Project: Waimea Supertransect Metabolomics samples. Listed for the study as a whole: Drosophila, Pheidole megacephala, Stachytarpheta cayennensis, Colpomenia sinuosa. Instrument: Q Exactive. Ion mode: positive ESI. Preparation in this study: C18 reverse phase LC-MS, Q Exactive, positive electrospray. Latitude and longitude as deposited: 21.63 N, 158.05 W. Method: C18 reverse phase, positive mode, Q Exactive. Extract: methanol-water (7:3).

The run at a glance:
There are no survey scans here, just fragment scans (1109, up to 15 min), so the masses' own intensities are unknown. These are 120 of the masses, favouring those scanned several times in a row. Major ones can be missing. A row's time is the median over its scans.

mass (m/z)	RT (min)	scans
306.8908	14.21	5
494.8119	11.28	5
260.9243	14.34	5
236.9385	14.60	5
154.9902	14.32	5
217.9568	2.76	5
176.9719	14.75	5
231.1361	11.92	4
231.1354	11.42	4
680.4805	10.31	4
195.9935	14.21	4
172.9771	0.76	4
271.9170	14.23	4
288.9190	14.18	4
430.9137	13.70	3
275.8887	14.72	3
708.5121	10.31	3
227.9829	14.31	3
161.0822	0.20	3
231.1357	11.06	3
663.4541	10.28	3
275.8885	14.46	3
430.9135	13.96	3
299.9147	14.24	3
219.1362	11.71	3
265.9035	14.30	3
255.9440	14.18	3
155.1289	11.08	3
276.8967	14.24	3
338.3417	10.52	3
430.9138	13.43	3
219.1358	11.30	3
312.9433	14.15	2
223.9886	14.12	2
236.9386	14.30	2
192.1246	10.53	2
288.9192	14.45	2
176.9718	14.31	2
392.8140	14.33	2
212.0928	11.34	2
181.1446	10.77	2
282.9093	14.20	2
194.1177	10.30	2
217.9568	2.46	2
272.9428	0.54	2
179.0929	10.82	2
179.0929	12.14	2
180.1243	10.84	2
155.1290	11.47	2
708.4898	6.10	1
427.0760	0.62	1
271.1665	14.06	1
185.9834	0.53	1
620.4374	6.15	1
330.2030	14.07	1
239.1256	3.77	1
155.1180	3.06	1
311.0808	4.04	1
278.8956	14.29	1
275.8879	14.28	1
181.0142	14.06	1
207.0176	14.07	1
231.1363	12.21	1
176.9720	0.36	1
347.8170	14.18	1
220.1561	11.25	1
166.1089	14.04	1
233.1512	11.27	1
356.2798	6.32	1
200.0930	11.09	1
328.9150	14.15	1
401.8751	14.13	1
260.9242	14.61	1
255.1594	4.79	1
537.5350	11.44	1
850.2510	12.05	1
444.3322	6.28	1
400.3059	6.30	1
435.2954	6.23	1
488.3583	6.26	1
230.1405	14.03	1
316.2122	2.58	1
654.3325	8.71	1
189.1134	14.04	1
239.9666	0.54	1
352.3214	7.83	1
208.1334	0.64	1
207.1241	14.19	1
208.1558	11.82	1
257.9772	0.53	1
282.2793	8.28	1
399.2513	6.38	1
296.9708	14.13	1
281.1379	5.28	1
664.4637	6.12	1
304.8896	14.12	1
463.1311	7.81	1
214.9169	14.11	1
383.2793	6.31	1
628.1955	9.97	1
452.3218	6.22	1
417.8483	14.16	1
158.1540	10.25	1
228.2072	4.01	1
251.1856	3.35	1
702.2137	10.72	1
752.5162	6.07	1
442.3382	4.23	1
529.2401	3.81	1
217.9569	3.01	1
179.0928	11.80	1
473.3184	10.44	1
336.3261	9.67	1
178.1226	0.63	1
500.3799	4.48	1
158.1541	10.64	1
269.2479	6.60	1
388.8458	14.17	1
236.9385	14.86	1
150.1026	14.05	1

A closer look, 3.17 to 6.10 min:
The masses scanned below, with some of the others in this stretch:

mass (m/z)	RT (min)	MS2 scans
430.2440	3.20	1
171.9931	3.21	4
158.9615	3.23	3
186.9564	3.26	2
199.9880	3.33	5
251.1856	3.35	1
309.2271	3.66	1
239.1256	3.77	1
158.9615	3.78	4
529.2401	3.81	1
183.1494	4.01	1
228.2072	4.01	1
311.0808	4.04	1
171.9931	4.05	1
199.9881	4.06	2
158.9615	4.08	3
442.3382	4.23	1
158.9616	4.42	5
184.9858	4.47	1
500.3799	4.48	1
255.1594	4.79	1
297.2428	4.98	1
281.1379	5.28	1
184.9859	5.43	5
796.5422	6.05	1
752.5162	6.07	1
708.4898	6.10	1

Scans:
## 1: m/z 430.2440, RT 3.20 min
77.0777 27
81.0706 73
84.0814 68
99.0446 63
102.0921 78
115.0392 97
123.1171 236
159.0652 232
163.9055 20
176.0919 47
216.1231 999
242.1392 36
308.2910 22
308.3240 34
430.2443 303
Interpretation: [M+H]+ of C21H35NO8, probably COC(=O)CCC(=O)OCCN1C(C)(C)CC(OC(=O)CCC(=O)OC)CC1(C)C. Class: Carboxylic acids and derivatives.
Structure candidates for C21H35NO8 [M+H]+, most likely first: COC(=O)CCC(=O)OCCN1C(C)(C)CC(OC(=O)CCC(=O)OC)CC1(C)C: 0.77; other: 0.23
Peak formulas, by exact mass: 430.2443 = C21H36NO8+ precursor; 216.1231 = C10H18NO4+; 176.0919 = C7H14NO4+; 159.0652 = C7H11O4+ (piece *CCOC(=O)CCC(=O)OC); 123.1171 = C9H15+; 115.0392 = C5H7O3+ (piece *C(=O)CCC(=O)OC); 102.0921 = C5H12NO+; 99.0446 = C5H7O2+; 84.0814 = C5H10N+ tetrahydropyridinium (piperidine type); 81.0706 = C6H9+

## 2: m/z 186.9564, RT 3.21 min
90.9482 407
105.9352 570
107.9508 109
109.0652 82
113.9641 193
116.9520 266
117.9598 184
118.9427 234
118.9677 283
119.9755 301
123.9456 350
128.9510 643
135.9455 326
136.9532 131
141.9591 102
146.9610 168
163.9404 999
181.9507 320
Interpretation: Likely inorganic or metal-containing ion.

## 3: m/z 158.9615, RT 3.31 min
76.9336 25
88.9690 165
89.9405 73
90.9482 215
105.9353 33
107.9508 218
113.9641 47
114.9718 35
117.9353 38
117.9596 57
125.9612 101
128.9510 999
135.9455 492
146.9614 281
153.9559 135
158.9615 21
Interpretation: Likely salt cluster ion.

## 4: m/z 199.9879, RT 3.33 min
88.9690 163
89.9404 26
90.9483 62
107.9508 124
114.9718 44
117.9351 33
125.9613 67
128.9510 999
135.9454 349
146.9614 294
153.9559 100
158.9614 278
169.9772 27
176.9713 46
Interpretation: Likely inorganic or metal-containing ion.

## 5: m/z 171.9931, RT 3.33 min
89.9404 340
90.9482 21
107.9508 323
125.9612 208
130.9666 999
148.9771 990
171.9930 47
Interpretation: Likely inorganic or metal-containing ion.

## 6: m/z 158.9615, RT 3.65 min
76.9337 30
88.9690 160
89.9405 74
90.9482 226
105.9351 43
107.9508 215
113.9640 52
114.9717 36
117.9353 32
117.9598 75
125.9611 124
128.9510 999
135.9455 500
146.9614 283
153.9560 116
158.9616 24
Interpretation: Likely salt cluster ion.

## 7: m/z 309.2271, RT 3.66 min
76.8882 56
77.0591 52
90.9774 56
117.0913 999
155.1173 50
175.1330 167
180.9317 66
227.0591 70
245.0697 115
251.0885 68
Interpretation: Tentatively PPG (5), CC(O)COC(C)COC(C)COC(C)COC(C)CO (C15H32O6, [M+H]+). This scan alone may not settle the call.
Structure candidates for C15H32O6 [M+H]+, most likely first: PPG (5), CC(O)COC(C)COC(C)COC(C)COC(C)CO: 0.54; CC(O)COCC(C)OC(C)COCC(C)OC(C)CO: 0.04; CC(O)COC(C)COCC(C)OCC(C)OCC(C)O: 0.03; other: 0.39
Peak formulas, by exact mass: 175.1330 = C9H19O3+; 117.0913 = C6H13O2+; 77.0591 = C3H9O2+

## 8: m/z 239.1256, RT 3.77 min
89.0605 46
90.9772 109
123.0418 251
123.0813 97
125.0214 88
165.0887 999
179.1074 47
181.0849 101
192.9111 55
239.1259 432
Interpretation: C11H20NaO4+; most likely C11H20O4 as [M+Na]+. No structure assigned.
Peak formulas, by exact mass: 239.1259 = C11H20NaO4+ precursor; 181.0849 = C8H14NaO3+ (C3H6O lost); 179.1074 = C11H15O2+; 165.0887 = C8H14NaO2+ (C3H6O2 lost); 125.0214 = C4H6NaO3+; 123.0813 = C8H11O+; 123.0418 = C5H8NaO2+; 89.0605 = C4H9O2+

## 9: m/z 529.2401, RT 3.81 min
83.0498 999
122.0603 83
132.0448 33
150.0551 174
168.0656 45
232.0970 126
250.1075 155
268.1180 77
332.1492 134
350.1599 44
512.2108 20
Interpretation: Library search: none. Formula candidates: C24H37N2O11+, score 0.63; C25H41N2O6S2+, score 0.30. If right, neutral C24H33NO11, [M+NH4]+. Assuming C24H37N2O11+: assigned ions: 350.1599 C18H24NO6+, 332.1492 C18H22NO5+, 268.1180 C13H18NO5+, 250.1075 C13H16NO4+, 232.0970 C13H14NO3+, 168.0656 C8H10NO3+, 150.0551 C8H8NO2+, 122.0603 C7H8NO+, 83.0498 C5H7O+.

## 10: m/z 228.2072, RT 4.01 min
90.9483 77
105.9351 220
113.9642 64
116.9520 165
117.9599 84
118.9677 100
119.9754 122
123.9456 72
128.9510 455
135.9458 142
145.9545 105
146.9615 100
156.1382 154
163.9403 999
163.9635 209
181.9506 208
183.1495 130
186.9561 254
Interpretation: Likely inorganic or metal-containing ion.

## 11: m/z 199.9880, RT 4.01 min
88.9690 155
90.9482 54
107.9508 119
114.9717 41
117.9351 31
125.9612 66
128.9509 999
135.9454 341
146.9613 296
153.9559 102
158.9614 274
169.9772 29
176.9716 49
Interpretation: Likely inorganic or metal-containing ion.

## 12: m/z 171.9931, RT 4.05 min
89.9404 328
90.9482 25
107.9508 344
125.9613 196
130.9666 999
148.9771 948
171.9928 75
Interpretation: Likely inorganic or metal-containing ion.

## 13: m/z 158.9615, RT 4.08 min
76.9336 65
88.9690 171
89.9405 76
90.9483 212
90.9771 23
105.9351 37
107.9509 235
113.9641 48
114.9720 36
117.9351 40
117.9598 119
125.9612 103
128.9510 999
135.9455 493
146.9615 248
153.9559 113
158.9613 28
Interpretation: Likely salt cluster ion.

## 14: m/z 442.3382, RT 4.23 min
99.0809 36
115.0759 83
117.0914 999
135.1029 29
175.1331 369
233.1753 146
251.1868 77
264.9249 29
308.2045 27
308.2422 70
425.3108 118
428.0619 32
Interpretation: Tentatively PPG (7), CC(O)COC(C)COC(C)COC(C)COC(C)COC(C)COC(C)CO (C21H44O8, [M+NH4]+). Class: Organooxygen compounds.
Structure candidates for C21H44O8 [M+NH4]+, most likely first: PPG (7), CC(O)COC(C)COC(C)COC(C)COC(C)COC(C)COC(C)CO: 0.68; CC(O)COCC(C)OCC(C)OCC(C)OCC(C)OCC(C)OCC(C)O: 0.04; other: 0.28
Peak formulas, by exact mass: 425.3108 = C21H45O8+ (NH3 lost); 251.1868 = C12H27O5+; 233.1753 = C12H25O4+; 175.1331 = C9H19O3+; 117.0914 = C6H13O2+; 115.0759 = C6H11O2+

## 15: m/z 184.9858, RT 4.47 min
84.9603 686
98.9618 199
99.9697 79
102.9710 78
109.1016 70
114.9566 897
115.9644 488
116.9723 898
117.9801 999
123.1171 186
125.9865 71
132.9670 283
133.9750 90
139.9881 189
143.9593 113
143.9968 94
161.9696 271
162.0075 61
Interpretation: Likely inorganic or metal-containing ion.

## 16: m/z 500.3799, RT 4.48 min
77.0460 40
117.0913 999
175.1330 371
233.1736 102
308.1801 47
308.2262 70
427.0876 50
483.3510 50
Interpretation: Tentatively PPG (8), CC(O)COC(C)COC(C)COC(C)COC(C)COC(C)COC(C)COC(C)CO (C24H50O9, [M+NH4]+). Class: Organooxygen compounds.
Structure candidates for C24H50O9 [M+NH4]+, most likely first: PPG (8), CC(O)COC(C)COC(C)COC(C)COC(C)COC(C)COC(C)COC(C)CO: 0.64; OCCCOCCCOCCCOCCCOCCCOCCCOCCCOCCCO: 0.05; CC(O)COC(C)COC(C)COC(C)COCC(C)OCC(C)OCC(C)OCC(C)O: 0.04; other: 0.27
Peak formulas, by exact mass: 175.1330 = C9H19O3+; 117.0913 = C6H13O2+

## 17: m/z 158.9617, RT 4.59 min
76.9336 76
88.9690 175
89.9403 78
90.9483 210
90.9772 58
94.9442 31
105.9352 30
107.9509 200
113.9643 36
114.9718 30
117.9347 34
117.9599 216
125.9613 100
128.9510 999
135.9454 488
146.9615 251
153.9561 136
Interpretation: Likely salt cluster ion.

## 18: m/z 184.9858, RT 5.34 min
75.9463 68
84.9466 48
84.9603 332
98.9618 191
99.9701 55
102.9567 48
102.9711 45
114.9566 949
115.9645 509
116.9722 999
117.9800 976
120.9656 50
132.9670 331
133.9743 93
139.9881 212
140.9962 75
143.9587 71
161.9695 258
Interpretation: Likely inorganic or metal-containing ion.

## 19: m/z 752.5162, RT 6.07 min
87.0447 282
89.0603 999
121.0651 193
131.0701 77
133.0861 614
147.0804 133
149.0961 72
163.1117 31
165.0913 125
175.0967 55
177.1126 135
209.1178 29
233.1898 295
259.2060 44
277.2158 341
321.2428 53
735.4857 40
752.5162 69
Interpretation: Tentatively CC(C)(C)CC(C)(C)c1ccc(OCCOCCOCCOCCOCCOCCOCCOCCOCCOCCOCCOCCO)cc1 (C38H70O13, [M+NH4]+). Class: Benzene and substituted derivatives.
Structure candidates for C38H70O13 [M+NH4]+, most likely first: CC(C)(C)CC(C)(C)c1ccc(OCCOCCOCCOCCOCCOCCOCCOCCOCCOCCOCCOCCO)cc1: 0.59; CCCCCCCCc1ccc(OCCOCCOCCOCCOCCOCCOCCOCCOCCOCCOCCOCCO)cc1: 0.08; other: 0.33
Peak formulas, by exact mass: 752.5162 = C38H74NO13+ precursor; 321.2428 = C20H33O3+; 259.2060 = C18H27O+; 233.1898 = C16H25O+; 177.1126 = C8H17O4+; 175.0967 = C8H15O4+; 165.0913 = C10H13O2+; 149.0961 = C10H13O+; 147.0804 = C10H11O+; 133.0861 = C6H13O3+; 131.0701 = C6H11O3+; 121.0651 = C8H9O+; 89.0603 = C4H9O2+; 87.0447 = C4H7O2+

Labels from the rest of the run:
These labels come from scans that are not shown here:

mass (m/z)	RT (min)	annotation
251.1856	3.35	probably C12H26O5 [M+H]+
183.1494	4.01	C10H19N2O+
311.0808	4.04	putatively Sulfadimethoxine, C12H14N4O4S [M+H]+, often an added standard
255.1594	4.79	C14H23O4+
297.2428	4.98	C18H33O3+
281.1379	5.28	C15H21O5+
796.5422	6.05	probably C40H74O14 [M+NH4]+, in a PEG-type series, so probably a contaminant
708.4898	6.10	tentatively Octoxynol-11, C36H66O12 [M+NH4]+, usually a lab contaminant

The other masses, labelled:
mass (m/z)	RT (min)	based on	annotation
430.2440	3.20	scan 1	likely COC(=O)CCC(=O)OCCN1C(C)(C)CC(OC(=O)CCC(=O)OC)CC1(C)C, C21H35NO8 [M+H]+, usually a lab contaminant
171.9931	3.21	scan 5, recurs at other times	probably an inorganic or metal-containing ion (perhaps background, or a peak's tail)
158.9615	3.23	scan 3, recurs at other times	probably a salt cluster ion (perhaps background, or a peak's tail)
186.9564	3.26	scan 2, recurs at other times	probably an inorganic or metal-containing ion (perhaps background, or a peak's tail)
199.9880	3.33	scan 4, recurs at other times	probably an inorganic or metal-containing ion (perhaps background, or a peak's tail)
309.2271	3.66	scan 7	tentatively PPG (5), C15H32O6 [M+H]+, usually a lab contaminant
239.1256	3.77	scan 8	probably C11H20O4 [M+Na]+
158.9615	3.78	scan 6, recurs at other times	probably a salt cluster ion (perhaps background, or a peak's tail)
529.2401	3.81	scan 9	unknown
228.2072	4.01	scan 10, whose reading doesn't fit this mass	unknown
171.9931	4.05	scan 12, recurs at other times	probably an inorganic or metal-containing ion (perhaps background, or a peak's tail)
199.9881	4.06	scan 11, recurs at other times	probably an inorganic or metal-containing ion (perhaps background, or a peak's tail)
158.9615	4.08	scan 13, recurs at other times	probably a salt cluster ion (perhaps background, or a peak's tail)
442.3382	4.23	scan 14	tentatively PPG (7), C21H44O8 [M+NH4]+, usually a lab contaminant
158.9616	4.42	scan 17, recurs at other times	probably a salt cluster ion (perhaps background, or a peak's tail)
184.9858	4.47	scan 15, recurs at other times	probably an inorganic or metal-containing ion (perhaps background, or a peak's tail)
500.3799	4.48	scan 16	tentatively PPG (8), C24H50O9 [M+NH4]+, usually a lab contaminant
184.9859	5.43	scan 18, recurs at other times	probably an inorganic or metal-containing ion (perhaps background, or a peak's tail)
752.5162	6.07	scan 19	tentatively CC(C)(C)CC(C)(C)c1ccc(OCCOCCOCCOCCOCCOCCOCCOCCOCCOCCOCCOCCO)cc1, C38H70O13 [M+NH4]+, usually a lab contaminant